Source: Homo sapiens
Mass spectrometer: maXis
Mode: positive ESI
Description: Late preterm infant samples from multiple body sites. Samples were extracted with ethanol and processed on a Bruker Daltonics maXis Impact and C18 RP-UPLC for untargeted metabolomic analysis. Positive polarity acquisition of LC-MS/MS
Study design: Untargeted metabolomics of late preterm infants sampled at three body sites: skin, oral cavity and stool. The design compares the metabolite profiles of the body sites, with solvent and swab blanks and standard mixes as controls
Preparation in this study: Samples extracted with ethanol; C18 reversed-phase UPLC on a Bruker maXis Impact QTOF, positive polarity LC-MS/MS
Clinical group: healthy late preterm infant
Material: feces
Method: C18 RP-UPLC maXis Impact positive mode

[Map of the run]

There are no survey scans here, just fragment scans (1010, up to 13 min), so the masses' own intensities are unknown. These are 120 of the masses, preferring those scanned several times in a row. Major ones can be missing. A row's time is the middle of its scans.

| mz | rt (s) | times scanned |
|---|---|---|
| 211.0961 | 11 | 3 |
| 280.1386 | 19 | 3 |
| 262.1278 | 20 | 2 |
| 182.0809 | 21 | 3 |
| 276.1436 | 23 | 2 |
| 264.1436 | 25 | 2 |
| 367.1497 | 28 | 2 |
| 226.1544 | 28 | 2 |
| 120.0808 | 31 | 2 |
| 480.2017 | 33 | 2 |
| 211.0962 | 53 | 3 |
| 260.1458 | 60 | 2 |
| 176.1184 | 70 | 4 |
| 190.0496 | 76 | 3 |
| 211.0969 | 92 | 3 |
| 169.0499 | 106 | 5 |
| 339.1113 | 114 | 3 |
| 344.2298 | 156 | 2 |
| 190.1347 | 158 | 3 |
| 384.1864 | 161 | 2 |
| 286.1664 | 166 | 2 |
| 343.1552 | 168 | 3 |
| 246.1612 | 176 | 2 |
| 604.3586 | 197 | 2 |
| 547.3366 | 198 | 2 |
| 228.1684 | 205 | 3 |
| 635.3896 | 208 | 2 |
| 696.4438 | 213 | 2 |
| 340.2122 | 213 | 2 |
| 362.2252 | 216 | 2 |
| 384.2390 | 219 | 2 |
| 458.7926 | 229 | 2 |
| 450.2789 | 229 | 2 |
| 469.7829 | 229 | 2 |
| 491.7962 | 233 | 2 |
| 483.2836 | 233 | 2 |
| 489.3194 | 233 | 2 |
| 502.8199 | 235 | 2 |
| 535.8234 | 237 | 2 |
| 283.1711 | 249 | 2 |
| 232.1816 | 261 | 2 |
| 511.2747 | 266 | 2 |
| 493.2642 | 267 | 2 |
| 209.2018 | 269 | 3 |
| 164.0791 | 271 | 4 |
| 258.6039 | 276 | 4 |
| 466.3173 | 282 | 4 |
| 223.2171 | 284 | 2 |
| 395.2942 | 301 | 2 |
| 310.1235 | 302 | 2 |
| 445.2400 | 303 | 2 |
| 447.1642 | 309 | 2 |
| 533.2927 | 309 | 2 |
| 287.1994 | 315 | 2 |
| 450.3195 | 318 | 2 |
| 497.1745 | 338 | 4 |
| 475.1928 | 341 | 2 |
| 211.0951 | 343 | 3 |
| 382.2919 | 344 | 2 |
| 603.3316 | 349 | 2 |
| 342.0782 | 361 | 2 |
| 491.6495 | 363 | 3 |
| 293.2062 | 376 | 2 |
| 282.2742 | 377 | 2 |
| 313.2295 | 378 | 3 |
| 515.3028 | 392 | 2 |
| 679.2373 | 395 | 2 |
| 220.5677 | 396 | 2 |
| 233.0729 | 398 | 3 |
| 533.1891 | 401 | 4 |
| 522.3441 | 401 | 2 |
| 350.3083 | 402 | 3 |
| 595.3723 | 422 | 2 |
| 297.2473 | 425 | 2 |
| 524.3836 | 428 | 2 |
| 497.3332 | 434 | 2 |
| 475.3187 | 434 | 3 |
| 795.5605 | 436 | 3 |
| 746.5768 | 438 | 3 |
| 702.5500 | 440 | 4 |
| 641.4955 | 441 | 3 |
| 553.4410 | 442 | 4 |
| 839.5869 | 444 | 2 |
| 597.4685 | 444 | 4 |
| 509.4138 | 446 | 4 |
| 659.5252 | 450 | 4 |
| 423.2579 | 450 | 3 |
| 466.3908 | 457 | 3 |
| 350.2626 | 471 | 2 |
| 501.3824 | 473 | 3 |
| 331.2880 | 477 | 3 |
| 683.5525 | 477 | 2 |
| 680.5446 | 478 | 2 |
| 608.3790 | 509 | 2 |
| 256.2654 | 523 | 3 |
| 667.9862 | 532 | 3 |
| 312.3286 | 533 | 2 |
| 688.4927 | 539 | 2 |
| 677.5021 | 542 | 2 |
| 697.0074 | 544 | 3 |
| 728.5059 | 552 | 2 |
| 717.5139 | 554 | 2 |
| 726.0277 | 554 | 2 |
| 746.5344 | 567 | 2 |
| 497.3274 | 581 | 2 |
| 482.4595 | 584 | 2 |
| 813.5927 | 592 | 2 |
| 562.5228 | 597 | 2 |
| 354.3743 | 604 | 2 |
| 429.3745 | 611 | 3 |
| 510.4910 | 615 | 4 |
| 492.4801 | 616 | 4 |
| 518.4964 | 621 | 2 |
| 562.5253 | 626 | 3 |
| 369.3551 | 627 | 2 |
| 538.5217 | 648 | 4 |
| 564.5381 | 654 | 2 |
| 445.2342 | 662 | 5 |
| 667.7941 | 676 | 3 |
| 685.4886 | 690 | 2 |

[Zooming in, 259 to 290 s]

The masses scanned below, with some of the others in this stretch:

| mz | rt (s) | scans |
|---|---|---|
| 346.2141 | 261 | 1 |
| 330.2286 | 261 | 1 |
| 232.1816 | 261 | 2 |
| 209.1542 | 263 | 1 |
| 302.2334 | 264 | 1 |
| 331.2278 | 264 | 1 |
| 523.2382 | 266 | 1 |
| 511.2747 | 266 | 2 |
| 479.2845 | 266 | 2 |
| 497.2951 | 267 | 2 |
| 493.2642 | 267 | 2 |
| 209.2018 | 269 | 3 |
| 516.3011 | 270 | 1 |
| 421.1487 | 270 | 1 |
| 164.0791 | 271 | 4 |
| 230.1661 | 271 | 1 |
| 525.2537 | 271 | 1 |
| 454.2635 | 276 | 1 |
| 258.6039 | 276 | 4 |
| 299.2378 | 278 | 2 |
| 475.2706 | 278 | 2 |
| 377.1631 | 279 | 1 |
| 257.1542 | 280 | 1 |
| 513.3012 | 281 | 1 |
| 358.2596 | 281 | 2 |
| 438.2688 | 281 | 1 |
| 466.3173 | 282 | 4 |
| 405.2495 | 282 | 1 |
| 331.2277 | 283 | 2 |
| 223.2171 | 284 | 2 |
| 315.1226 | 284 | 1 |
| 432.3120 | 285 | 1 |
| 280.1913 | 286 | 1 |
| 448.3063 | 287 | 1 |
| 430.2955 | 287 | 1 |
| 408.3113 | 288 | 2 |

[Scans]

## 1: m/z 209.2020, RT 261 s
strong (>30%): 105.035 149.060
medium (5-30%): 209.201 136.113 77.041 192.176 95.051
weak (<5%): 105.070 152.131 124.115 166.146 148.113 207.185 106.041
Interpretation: Composition C13H25N2+; not identified further. A better scan would help confirm this. Much of the strong signal is not assigned to this ion.

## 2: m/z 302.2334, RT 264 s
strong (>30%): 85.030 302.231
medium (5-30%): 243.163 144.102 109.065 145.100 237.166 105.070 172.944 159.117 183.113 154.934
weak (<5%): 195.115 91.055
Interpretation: Ion formula probably C16H32NO4+.
Fragment ions: 85.030: C4H5O2+; 91.055: C7H7+; 105.070: C8H9+; 109.065: C7H9O+; 144.102: C7H14NO2+; 145.100: C11H13+; 159.117: C12H15+; 302.231: C16H32NO4+ precursor

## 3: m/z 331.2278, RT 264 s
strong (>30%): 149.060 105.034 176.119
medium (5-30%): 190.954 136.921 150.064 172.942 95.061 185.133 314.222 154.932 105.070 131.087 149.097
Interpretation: Ion formula probably C21H31O3+.
Fragment ions: 105.034: C7H5O+; 105.070: C8H9+; 131.087: C10H11+; 149.060: C9H9O2+; 149.097: C10H13O+; 185.133: C14H17+
Possible structures for C21H30O3 [M+H]+ (probability): Bezisterim, C#CC1(O)CCC2C3C(O)C=C4CC(O)CCC4(C)C3CCC21C (0.19); Dehydroepiandrosterone acetate, CC(=O)OC1CCC2(C)C(=CCC3C4CCC(=O)C4(C)CCC32)C1 (0.07); CC12CCC(O)CC1=CCC1C2CCC2(C)C1CC1CC(=O)OC12 (0.07); none of these (0.67)

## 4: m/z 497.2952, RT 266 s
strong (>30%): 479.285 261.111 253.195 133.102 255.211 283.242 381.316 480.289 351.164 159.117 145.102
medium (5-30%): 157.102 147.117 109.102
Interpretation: Composition C27H45O6S+; not identified further. A better scan would help confirm this.
Fragment ions: 109.102: C8H13+; 133.102: C10H13+; 145.102: C11H13+; 147.117: C11H15+; 157.102: C12H13+; 159.117: C12H15+; 253.195: C19H25+; 255.211: C19H27+; 261.111: C15H17O4+; 283.242: C21H31+; 351.164: C19H27O4S+; 381.316: C24H45OS+; 479.285: C27H43O5S+ loss of H2O

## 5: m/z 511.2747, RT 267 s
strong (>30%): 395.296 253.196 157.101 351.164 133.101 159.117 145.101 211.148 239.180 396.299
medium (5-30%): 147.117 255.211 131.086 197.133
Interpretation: Ion formula probably C27H43O7S+. A better scan would help confirm this.
Fragment ions: 131.086: C10H11+; 133.101: C10H13+; 145.101: C11H13+; 147.117: C11H15+; 157.101: C12H13+; 159.117: C12H15+; 197.133: C15H17+; 211.148: C16H19+; 239.180: C18H23+; 253.196: C19H25+; 255.211: C19H27+; 351.164: C19H27O4S+; 395.296: C24H43O2S+

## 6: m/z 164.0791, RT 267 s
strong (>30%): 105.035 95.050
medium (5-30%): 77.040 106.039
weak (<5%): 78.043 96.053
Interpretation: Composition C10H11O2+; not identified further. What was isolated is the M+1 isotope of that ion.

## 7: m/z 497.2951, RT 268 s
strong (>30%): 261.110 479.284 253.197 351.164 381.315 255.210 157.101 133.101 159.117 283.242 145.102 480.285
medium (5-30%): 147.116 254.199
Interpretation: Composition C27H45O6S+; not identified further. Class: Steroids and steroid derivatives.
Fragment ions: 133.101: C10H13+; 145.102: C11H13+; 147.116: C11H15+; 157.101: C12H13+; 159.117: C12H15+; 255.210: C19H27+; 261.110: C15H17O4+; 283.242: C21H31+; 351.164: C19H27O4S+; 381.315: C24H45OS+; 479.284: C27H43O5S+ loss of H2O

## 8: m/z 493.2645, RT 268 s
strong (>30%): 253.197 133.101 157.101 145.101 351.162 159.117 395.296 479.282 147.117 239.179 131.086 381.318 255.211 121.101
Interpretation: Ion formula probably C27H41O6S+. Another ion of the same compound would help confirm this.
Fragment ions: 121.101: C9H13+; 131.086: C10H11+; 133.101: C10H13+; 145.101: C11H13+; 147.117: C11H15+; 157.101: C12H13+; 159.117: C12H15+; 239.179: C18H23+; 255.211: C19H27+; 351.162: C19H27O4S+; 395.296: C27H39O2+ loss of H2O4S

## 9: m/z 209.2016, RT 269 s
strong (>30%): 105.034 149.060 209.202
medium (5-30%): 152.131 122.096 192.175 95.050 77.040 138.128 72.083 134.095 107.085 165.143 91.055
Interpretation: Composition C13H25N2+; not identified further. A better scan would help confirm this. Much of the strong signal is not assigned to this ion.

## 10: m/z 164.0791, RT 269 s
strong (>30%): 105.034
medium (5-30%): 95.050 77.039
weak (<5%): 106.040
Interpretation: Composition C10H11O2+; not identified further. What was isolated is the M+1 isotope of that ion.

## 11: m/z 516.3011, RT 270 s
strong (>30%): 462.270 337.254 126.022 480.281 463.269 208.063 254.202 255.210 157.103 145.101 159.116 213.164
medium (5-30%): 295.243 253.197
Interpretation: Ion C26H46NO7S+, likely [M+H]+ of C26H45NO7S; structure open. Class: Steroids and steroid derivatives.
Fragment ions: 126.022: C2H8NO3S+; 145.101: C11H13+; 157.103: C12H13+; 159.116: C12H15+; 213.164: C16H21+; 255.210: C19H27+; 295.243: C19H35S+; 462.270: C26H40NO4S+ loss of 3 H2O; 463.269: C23H43O7S+ loss of C3H3N; 480.281: C26H42NO5S+ loss of 2 H2O
Possible structures for C26H45NO7S [M+H]+ (probability): CC(C(O)CC(=O)NCCS(=O)(=O)O)C1CCC2C3C(O)CC4CC(O)CCC4(C)C3CCC12C (in silico) (0.08); CC(CCC(=O)NCCS(=O)(=O)O)C1CCC2C3C(O)CC4(O)CC(O)CCC4(C)C3CCC12C (0.05); none of these (0.87)

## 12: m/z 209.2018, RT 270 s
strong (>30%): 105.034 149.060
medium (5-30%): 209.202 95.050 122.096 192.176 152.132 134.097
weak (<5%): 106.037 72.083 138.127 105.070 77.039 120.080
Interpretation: Composition C13H25N2+; not identified further. A better scan would help confirm this. Much of the strong signal is not assigned to this ion.

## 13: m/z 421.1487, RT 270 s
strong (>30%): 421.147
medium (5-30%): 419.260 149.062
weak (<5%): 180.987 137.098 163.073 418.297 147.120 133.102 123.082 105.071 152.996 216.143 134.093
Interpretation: Ion formula probably C19H26NaO9+. A better scan would help confirm this.
Fragment ions: 105.071: C8H9+; 123.082: C8H11O+; 133.102: C10H13+; 137.098: C9H13O+; 149.062: C9H9O2+; 163.073: C8H12NaO2+; 421.147: C19H26NaO9+ precursor

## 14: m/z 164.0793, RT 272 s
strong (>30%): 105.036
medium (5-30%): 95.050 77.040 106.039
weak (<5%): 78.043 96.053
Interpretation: Composition C10H11O2+; not identified further. What was isolated is the M+1 isotope of that ion.

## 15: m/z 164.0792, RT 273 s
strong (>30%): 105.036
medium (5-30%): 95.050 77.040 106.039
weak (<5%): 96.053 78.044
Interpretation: Ion C10H11O2+, likely [M+H]+ of C10H10O2; structure open. What was isolated is the M+1 isotope of that ion.

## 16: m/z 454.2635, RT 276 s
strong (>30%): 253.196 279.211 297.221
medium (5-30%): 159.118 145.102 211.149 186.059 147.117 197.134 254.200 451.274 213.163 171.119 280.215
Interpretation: Ion formula probably C24H40NO5S+. A better scan would help confirm this.
Fragment ions: 145.102: C11H13+; 147.117: C11H15+; 159.118: C12H15+; 186.059: C8H12NO2S+; 197.134: C15H17+; 211.149: C16H19+; 213.163: C16H21+; 279.211: C21H27+; 297.221: C21H29O+

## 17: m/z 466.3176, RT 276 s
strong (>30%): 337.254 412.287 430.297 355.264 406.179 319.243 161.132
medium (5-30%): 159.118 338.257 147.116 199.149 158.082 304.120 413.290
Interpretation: Likely glycohyocholic acid, CC(CCC(=O)NCC(=O)O)C1CCC2C3C(O)C(O)C4CC(O)CCC4(C)C3CCC12C or a close isomer (C26H43NO6, [M+H]+). Class: Steroids and steroid derivatives.
Fragment ions: 147.116: C11H15+; 158.082: C7H12NO3+; 159.118: C12H15+; 161.132: C12H17+; 199.149: C15H19+; 319.243: C24H31+; 337.254: C24H33O+; 355.264: C24H35O2+; 412.287: C26H38NO3+ loss of 3 H2O; 430.297: C26H40NO4+ loss of 2 H2O
Possible structures for C26H43NO6 [M+H]+ (probability): glycohyocholic acid, CC(CCC(=O)NCC(=O)O)C1CCC2C3C(O)C(O)C4CC(O)CCC4(C)C3CCC12C (0.24); CC(CCC(=O)NCC(=O)O)C1CCC2C3(O)CCC4CC(O)CCC4(C)C3CC(O)C12C (0.05); CC(CCC(=O)NCC(=O)O)C1CCC2C3CC(O)C4(O)CC(O)CCC4(C)C3CCC12C (0.04); none of these (0.67)

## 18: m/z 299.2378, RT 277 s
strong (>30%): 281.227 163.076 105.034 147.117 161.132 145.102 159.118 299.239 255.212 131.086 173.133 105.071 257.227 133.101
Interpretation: Ion formula probably C21H31O+. A better scan would help confirm this.
Fragment ions: 105.034: C7H5O+; 105.071: C8H9+; 131.086: C10H11+; 133.101: C10H13+; 145.102: C11H13+; 147.117: C11H15+; 159.118: C12H15+; 161.132: C12H17+; 173.133: C13H17+; 255.212: C19H27+ loss of C2H4O; 257.227: C19H29+ loss of C2H2O; 281.227: C21H29+ loss of H2O; 299.239: C21H31O+ precursor
Possible structures (probability): CC(=O)C1(O)CCC2C3CCC4CC(O)CCC4(C)C3CCC21C as [M+H-2H2O]+ (0.14); 5beta-pregnan-3,20-dione, CC(=O)C1CCC2C3CCC4CC(=O)CCC4(C)C3CCC12C as [M+H-H2O]+ (0.13); CC(=O)C1(O)CCC2C3CCC4CCC=CC4(C)C3CCC21C as [M+H-H2O]+ (0.06); none of these (0.67)

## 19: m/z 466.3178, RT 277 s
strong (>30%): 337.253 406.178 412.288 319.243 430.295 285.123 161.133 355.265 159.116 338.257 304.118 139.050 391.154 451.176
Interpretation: Likely glycohyocholic acid, CC(CCC(=O)NCC(=O)O)C1CCC2C3C(O)C(O)C4CC(O)CCC4(C)C3CCC12C or a close isomer (C26H43NO6, [M+H]+).
Fragment ions: 159.116: C12H15+; 161.133: C12H17+; 319.243: C24H31+; 337.253: C24H33O+; 355.265: C24H35O2+; 412.288: C26H38NO3+ loss of 3 H2O; 430.295: C26H40NO4+ loss of 2 H2O
Possible structures for C26H43NO6 [M+H]+ (probability): glycohyocholic acid, CC(CCC(=O)NCC(=O)O)C1CCC2C3C(O)C(O)C4CC(O)CCC4(C)C3CCC12C (0.23); CC(CCC(=O)NCC(=O)O)C1CCC2C3(O)CCC4CC(O)CCC4(C)C3CC(O)C12C (0.05); CC(CCC(=O)NCC(=O)O)C1CCC2C3CC(O)C4(O)CC(O)CCC4(C)C3CCC12C (0.04); none of these (0.68)

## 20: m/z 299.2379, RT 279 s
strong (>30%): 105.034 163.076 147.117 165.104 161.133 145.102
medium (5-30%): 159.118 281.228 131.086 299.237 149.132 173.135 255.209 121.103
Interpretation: Ion formula probably C21H31O+. A better scan would help confirm this.
Fragment ions: 105.034: C7H5O+; 121.103: C9H13+; 131.086: C10H11+; 145.102: C11H13+; 147.117: C11H15+; 149.132: C11H17+; 159.118: C12H15+; 161.133: C12H17+; 173.135: C13H17+; 255.209: C19H27+ loss of C2H4O; 281.228: C21H29+ loss of H2O; 299.237: C21H31O+ precursor
Possible structures (probability): CC(=O)C1(O)CCC2C3CCC4CC(O)CCC4(C)C3CCC21C as [M+H-2H2O]+ (0.14); 5beta-pregnan-3,20-dione, CC(=O)C1CCC2C3CCC4CC(=O)CCC4(C)C3CCC12C as [M+H-H2O]+ (0.13); CC(=O)C1(O)CCC2C3CCC4CCC=CC4(C)C3CCC21C as [M+H-H2O]+ (0.06); none of these (0.67)

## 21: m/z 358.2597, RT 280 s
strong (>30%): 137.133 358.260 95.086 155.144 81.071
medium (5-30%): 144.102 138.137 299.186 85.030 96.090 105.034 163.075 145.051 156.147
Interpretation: Ion C19H36NO5+, likely [M+H]+ of C19H35NO5; structure open.
Fragment ions: 81.071: C6H9+; 85.030: C4H5O2+; 95.086: C7H11+; 105.034: C7H5O+; 137.133: C10H17+; 144.102: C7H14NO2+; 145.051: C6H9O4+; 155.144: C10H19O+; 163.075: C10H11O2+; 299.186: C16H27O5+ loss of C3H9N; 358.260: C19H36NO5+ precursor

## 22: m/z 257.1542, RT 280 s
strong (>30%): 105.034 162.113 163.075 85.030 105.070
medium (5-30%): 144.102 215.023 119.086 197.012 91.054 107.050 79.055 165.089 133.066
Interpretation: Ion formula probably C17H21O2+. A better scan would help confirm this.
Fragment ions: 79.055: C6H7+; 85.030: C4H5O2+; 91.054: C7H7+; 105.034: C7H5O+; 105.070: C8H9+; 107.050: C7H7O+; 119.086: C9H11+; 133.066: C9H9O+; 163.075: C10H11O2+ loss of C7H10

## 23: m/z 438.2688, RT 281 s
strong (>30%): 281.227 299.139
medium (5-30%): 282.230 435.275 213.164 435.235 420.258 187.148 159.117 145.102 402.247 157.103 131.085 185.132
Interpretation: Ion C24H40NO4S+, likely [M+H]+ of C24H39NO4S; structure open.
Fragment ions: 131.085: C10H11+; 145.102: C11H13+; 157.103: C12H13+; 159.117: C12H15+; 185.132: C14H17+; 187.148: C14H19+; 213.164: C16H21+; 402.247: C24H36NO2S+ loss of 2 H2O; 420.258: C24H38NO3S+ loss of H2O

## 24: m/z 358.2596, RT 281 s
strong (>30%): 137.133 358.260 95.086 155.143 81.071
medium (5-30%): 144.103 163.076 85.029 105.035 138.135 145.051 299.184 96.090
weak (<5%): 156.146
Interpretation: Ion C19H36NO5+, likely [M+H]+ of C19H35NO5; structure open.
Fragment ions: 81.071: C6H9+; 85.029: C4H5O2+; 95.086: C7H11+; 105.035: C7H5O+; 137.133: C10H17+; 144.103: C7H14NO2+; 145.051: C6H9O4+; 155.143: C10H19O+; 163.076: C10H11O2+; 299.184: C16H27O5+ loss of C3H9N; 358.260: C19H36NO5+ precursor

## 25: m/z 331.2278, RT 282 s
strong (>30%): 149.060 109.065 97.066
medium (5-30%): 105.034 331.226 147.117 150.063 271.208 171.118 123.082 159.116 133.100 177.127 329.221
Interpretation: [M+H]+ of C21H30O3; a weak lead is hydroxyprogesterone, CC(=O)C1(O)CCC2C3CCC4=CC(=O)CCC4(C)C3CCC21C or something close to it.
Fragment ions: 97.066: C6H9O+; 105.034: C7H5O+; 109.065: C7H9O+; 123.082: C8H11O+; 133.100: C10H13+; 147.117: C11H15+; 149.060: C9H9O2+; 159.116: C12H15+; 171.118: C13H15+; 177.127: C12H17O+; 271.208: C19H27O+ loss of C2H4O2
Possible structures for C21H30O3 [M+H]+ (probability): hydroxyprogesterone, CC(=O)C1(O)CCC2C3CCC4=CC(=O)CCC4(C)C3CCC21C (0.15); 16alpha-hydroxyprogesterone, CC(=O)C1C(O)CC2C3CCC4=CC(=O)CCC4(C)C3CCC21C (0.15); CC(=O)C1CCC2(O)C3CCC4=CC(=O)CCC4(C)C3CCC12C (0.05); 15beta-Hydroxyprogesterone, CC(=O)C1CC(O)C2C3CCC4=CC(=O)CCC4(C)C3CCC12C (0.05); 12b-hydroxy-pregn-4-en-3,20-dione, CC(=O)C1CCC2C3CCC4=CC(=O)CCC4(C)C3CC(O)C12C (0.04); none of these (0.56)

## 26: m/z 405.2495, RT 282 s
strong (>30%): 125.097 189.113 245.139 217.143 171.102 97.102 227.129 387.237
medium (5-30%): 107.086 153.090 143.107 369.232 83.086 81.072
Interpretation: Ion formula probably C20H37O8+.
Fragment ions: 81.072: C6H9+; 83.086: C6H11+; 97.102: C7H13+; 107.086: C8H11+; 125.097: C8H13O+; 143.107: C8H15O2+; 153.090: C9H13O2+; 171.102: C9H15O3+; 189.113: C9H17O4+; 217.143: C11H21O4+; 227.129: C12H19O4+; 245.139: C12H21O5+; 369.232: C20H33O6+ loss of 2 H2O; 387.237: C20H35O7+ loss of H2O

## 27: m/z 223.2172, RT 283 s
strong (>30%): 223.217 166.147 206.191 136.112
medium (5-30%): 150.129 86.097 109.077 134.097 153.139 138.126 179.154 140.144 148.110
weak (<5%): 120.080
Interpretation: Ion C14H27N2+, likely [M+H]+ of C14H26N2; structure open.
Fragment ions: 86.097: C5H12N+; 109.077: C6H9N2+; 120.080: C8H10N+; 136.112: C9H14N+ loss of C5H13N; 138.126: C9H16N+ loss of C5H11N; 140.144: C9H18N+ loss of C5H9N; 150.129: C10H16N+ loss of C4H11N; 153.139: C9H17N2+ loss of C5H10; 179.154: C11H19N2+ loss of C3H8; 206.191: C14H24N+ loss of NH3; 223.217: C14H27N2+ precursor

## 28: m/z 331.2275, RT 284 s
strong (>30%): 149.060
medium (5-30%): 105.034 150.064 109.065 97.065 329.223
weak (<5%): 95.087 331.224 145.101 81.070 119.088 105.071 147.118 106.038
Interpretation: [M+H]+ of C21H30O3; a weak lead is hydroxyprogesterone, CC(=O)C1(O)CCC2C3CCC4=CC(=O)CCC4(C)C3CCC21C or something close to it. A better scan would help confirm this.
Fragment ions: 95.087: C7H11+; 97.065: C6H9O+; 105.034: C7H5O+; 109.065: C7H9O+; 149.060: C9H9O2+
Possible structures for C21H30O3 [M+H]+ (probability): hydroxyprogesterone, CC(=O)C1(O)CCC2C3CCC4=CC(=O)CCC4(C)C3CCC21C (0.27); 16alpha-hydroxyprogesterone, CC(=O)C1C(O)CC2C3CCC4=CC(=O)CCC4(C)C3CCC21C (0.20); CC(=O)C1CCC2(O)C3CCC4=CC(=O)CCC4(C)C3CCC12C (0.05); 15beta-Hydroxyprogesterone, CC(=O)C1CC(O)C2C3CCC4=CC(=O)CCC4(C)C3CCC12C (0.04); 12b-hydroxy-pregn-4-en-3,20-dione, CC(=O)C1CCC2C3CCC4=CC(=O)CCC4(C)C3CC(O)C12C (0.04); none of these (0.40)

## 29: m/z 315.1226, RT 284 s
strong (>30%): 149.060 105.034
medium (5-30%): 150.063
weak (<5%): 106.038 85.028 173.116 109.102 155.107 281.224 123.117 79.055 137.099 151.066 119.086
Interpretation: [M+H]+ of C18H18O5; best candidate, uncertain: Diethylene glycol dibenzoate, O=C(OCCOCCOC(=O)c1ccccc1)c1ccccc1. A better scan would help confirm this.
Fragment ions: 105.034: C7H5O+; 149.060: C9H9O2+
Possible structures for C18H18O5 [M+H]+ (probability): Diethylene glycol dibenzoate, O=C(OCCOCCOC(=O)c1ccccc1)c1ccccc1 (0.60); none of these (0.40)

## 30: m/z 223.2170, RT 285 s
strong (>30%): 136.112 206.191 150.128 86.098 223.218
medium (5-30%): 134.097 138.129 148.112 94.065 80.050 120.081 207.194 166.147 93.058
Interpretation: Ion C14H27N2+, likely [M+H]+ of C14H26N2; structure open. A better scan would help confirm this.
Fragment ions: 80.050: C5H6N+; 86.098: C5H12N+; 94.065: C6H8N+; 120.081: C8H10N+; 136.112: C9H14N+ loss of C5H13N; 138.129: C9H16N+ loss of C5H11N; 150.128: C10H16N+ loss of C4H11N; 206.191: C14H24N+ loss of NH3; 223.218: C14H27N2+ precursor

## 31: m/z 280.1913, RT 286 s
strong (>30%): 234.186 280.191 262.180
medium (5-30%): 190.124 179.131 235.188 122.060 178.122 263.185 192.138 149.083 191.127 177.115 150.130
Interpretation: Ion C16H26NO3+, likely [M+H]+ of C16H25NO3; structure open.
Fragment ions: 122.060: C7H8NO+; 150.130: C10H16N+; 178.122: C11H16NO+; 190.124: C12H16NO+ loss of C4H10O2; 192.138: C12H18NO+ loss of C4H8O2; 234.186: C15H24NO+ loss of CH2O2; 262.180: C16H24NO2+ loss of H2O; 280.191: C16H26NO3+ precursor

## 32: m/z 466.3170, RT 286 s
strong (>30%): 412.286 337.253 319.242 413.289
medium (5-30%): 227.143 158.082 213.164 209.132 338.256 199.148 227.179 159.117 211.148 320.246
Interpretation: Likely glycocholic acid, CC(CCC(=O)NCC(=O)O)C1CCC2C3C(O)CC4CC(O)CCC4(C)C3CC(O)C12C (C26H43NO6, [M+H]+).
Fragment ions: 158.082: C7H12NO3+ (*C(C)CCC(=O)NCC(=O)O); 159.117: C12H15+; 199.148: C15H19+; 209.132: C16H17+; 211.148: C16H19+; 213.164: C16H21+; 227.143: C16H19O+; 227.179: C17H23+; 319.242: C24H31+; 337.253: C24H33O+; 412.286: C26H38NO3+ loss of 3 H2O
Possible structures for C26H43NO6 [M+H]+ (probability): glycocholic acid, CC(CCC(=O)NCC(=O)O)C1CCC2C3C(O)CC4CC(O)CCC4(C)C3CC(O)C12C (0.88); none of these (0.12)

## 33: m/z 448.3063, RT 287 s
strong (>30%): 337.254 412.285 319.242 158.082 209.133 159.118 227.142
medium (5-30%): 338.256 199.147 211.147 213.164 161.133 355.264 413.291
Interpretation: Elutes with scan 17, and together they fit one molecule, C26H43NO6, as [M+H]+ there and [M+H-H2O]+ here. From this scan alone: [M+H-H2O]+ of C26H43NO6; best candidate, uncertain: glycocholic acid, CC(CCC(=O)NCC(=O)O)C1CCC2C3C(O)CC4CC(O)CCC4(C)C3CC(O)C12C.
Fragment ions: 158.082: C7H12NO3+; 159.118: C12H15+; 161.133: C12H17+; 199.147: C15H19+; 209.133: C16H17+; 211.147: C16H19+; 213.164: C16H21+; 227.142: C16H19O+; 319.242: C24H31+; 337.254: C24H33O+; 355.264: C24H35O2+ loss of C2H7NO3; 412.285: C26H38NO3+ loss of 2 H2O
Possible structures for C26H43NO6 [M+H-H2O]+ (probability): glycocholic acid, CC(CCC(=O)NCC(=O)O)C1CCC2C3C(O)CC4CC(O)CCC4(C)C3CC(O)C12C (0.54); CC(CCC(=O)NCC(=O)O)C1CCC2C3(O)CCC4CC(O)CCC4(C)C3CC(O)C12C (0.03); none of these (0.43)

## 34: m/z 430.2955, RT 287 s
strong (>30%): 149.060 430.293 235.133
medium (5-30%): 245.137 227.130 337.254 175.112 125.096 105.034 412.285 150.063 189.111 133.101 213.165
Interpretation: Likely glycocholic acid, CC(CCC(=O)NCC(=O)O)C1CCC2C3C(O)CC4CC(O)CCC4(C)C3CC(O)C12C or a close isomer (C26H43NO6, [M+H-2H2O]+).
Fragment ions: 105.034: C7H5O+; 125.096: C8H13O+; 133.101: C10H13+; 149.060: C9H9O2+; 175.112: C12H15O+; 189.111: C9H17O4+; 213.165: C16H21+; 227.130: C12H19O4+; 235.133: C14H19O3+; 337.254: C24H33O+ loss of C2H7NO3; 412.285: C26H38NO3+ loss of H2O; 430.293: C26H40NO4+ precursor
Possible structures (probability): glycocholic acid, CC(CCC(=O)NCC(=O)O)C1CCC2C3C(O)CC4CC(O)CCC4(C)C3CC(O)C12C as [M+H-2H2O]+ (0.33); CC(CCC(=O)NCC(=O)O)C1CCC2C3C(O)C=C4CC(O)CCC4(C)C3CCC12C as [M+H-H2O]+ (0.07); glycohyocholic acid, CC(CCC(=O)NCC(=O)O)C1CCC2C3C(O)C(O)C4CC(O)CCC4(C)C3CCC12C as [M+H-2H2O]+ (0.04); CC(CCC(=O)NCC(=O)O)C1CCC2C3C=CC4CC(O)CCC4(C)C3CC(O)C12C as [M+H-H2O]+ (in silico) (0.03); none of these (0.53)

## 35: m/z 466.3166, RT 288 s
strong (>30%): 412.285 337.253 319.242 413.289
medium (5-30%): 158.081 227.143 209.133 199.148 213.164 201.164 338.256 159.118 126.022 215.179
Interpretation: Likely glycocholic acid, CC(CCC(=O)NCC(=O)O)C1CCC2C3C(O)CC4CC(O)CCC4(C)C3CC(O)C12C (C26H43NO6, [M+H]+).
Fragment ions: 158.081: C7H12NO3+ (*C(C)CCC(=O)NCC(=O)O); 159.118: C12H15+; 199.148: C15H19+; 201.164: C15H21+; 209.133: C16H17+; 213.164: C16H21+; 215.179: C16H23+; 227.143: C16H19O+; 319.242: C24H31+; 337.253: C24H33O+; 412.285: C26H38NO3+ loss of 3 H2O
Possible structures for C26H43NO6 [M+H]+ (probability): glycocholic acid, CC(CCC(=O)NCC(=O)O)C1CCC2C3C(O)CC4CC(O)CCC4(C)C3CC(O)C12C (0.87); none of these (0.13)

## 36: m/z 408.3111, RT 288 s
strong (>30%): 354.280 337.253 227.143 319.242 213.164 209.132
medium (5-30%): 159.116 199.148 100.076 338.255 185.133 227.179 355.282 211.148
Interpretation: Ion C24H42NO4+, likely [M+H]+ of C24H41NO4; structure open.
Fragment ions: 100.076: C5H10NO+; 159.116: C12H15+; 185.133: C14H17+; 199.148: C15H19+; 209.132: C16H17+; 211.148: C16H19+; 213.164: C16H21+; 319.242: C24H31+; 337.253: C24H33O+; 354.280: C24H36NO+ loss of 3 H2O
Possible structures for C24H41NO4 [M+H]+ (probability): CC(CCC(N)=O)C1CCC2C3C(O)CC4CC(O)CCC4(C)C3CC(O)C12C (0.45); CC(CCC(=O)O)C1CCC2C3C(O)CC4CC(N)CCC4(C)C3CC(O)C12C (0.05); none of these (0.50)

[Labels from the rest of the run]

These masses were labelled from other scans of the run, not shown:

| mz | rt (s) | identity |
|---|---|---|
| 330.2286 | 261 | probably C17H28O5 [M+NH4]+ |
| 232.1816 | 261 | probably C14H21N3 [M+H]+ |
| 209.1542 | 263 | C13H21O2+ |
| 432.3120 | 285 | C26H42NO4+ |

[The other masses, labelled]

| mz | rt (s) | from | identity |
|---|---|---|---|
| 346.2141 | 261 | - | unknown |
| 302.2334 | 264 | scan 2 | tentatively C16H32NO4+ |
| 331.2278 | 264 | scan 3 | tentatively C21H31O3+ |
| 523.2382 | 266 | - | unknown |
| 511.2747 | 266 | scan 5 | tentatively C27H43O7S+ |
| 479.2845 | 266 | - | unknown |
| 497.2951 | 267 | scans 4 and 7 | probably C27H45O6S+ |
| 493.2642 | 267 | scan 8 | tentatively C27H41O6S+ |
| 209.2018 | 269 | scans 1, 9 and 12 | probably C13H25N2+ (the spectrum may be mixed) |
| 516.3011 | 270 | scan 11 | probably C26H45NO7S [M+H]+ |
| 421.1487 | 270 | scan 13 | tentatively C19H26NaO9+ |
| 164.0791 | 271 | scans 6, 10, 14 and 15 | perhaps an isotope peak of C10H11O2+ |
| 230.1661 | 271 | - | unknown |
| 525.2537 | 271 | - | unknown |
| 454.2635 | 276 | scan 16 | tentatively C24H40NO5S+ |
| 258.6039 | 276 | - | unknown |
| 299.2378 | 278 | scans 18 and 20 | tentatively C21H31O+ |
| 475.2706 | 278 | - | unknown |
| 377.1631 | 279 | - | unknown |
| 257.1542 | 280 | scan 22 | tentatively C17H21O2+ |
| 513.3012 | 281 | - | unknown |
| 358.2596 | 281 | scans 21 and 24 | probably C19H35NO5 [M+H]+ |
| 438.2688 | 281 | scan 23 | probably C24H39NO4S [M+H]+ |
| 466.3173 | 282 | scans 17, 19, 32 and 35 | likely glycohyocholic acid or an isomer, C26H43NO6 [M+H]+ |
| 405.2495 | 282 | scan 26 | tentatively C20H37O8+ |
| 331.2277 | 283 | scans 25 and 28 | tentatively hydroxyprogesterone or an isomer, C21H30O3 [M+H]+ |
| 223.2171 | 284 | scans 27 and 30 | probably C14H26N2 [M+H]+ |
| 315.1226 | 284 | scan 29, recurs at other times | tentatively Diethylene glycol dibenzoate, C18H18O5 [M+H]+, usually a lab contaminant (perhaps background, or a peak's tail) |
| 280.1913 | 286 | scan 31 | probably C16H25NO3 [M+H]+ |
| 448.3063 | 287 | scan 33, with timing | tentatively glycocholic acid, C26H43NO6 [M+H-H2O]+, though it may just be [M+H-H2O]+ of the molecule that gives 466.3173 (likely glycohyocholic acid or an isomer) |
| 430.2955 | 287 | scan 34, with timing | likely glycocholic acid or an isomer, C26H43NO6 [M+H-2H2O]+, though it may just be [M+Na]+ of the molecule that gives 408.3113 (C24H41NO4) |
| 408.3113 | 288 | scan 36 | probably C24H41NO4 [M+H]+ |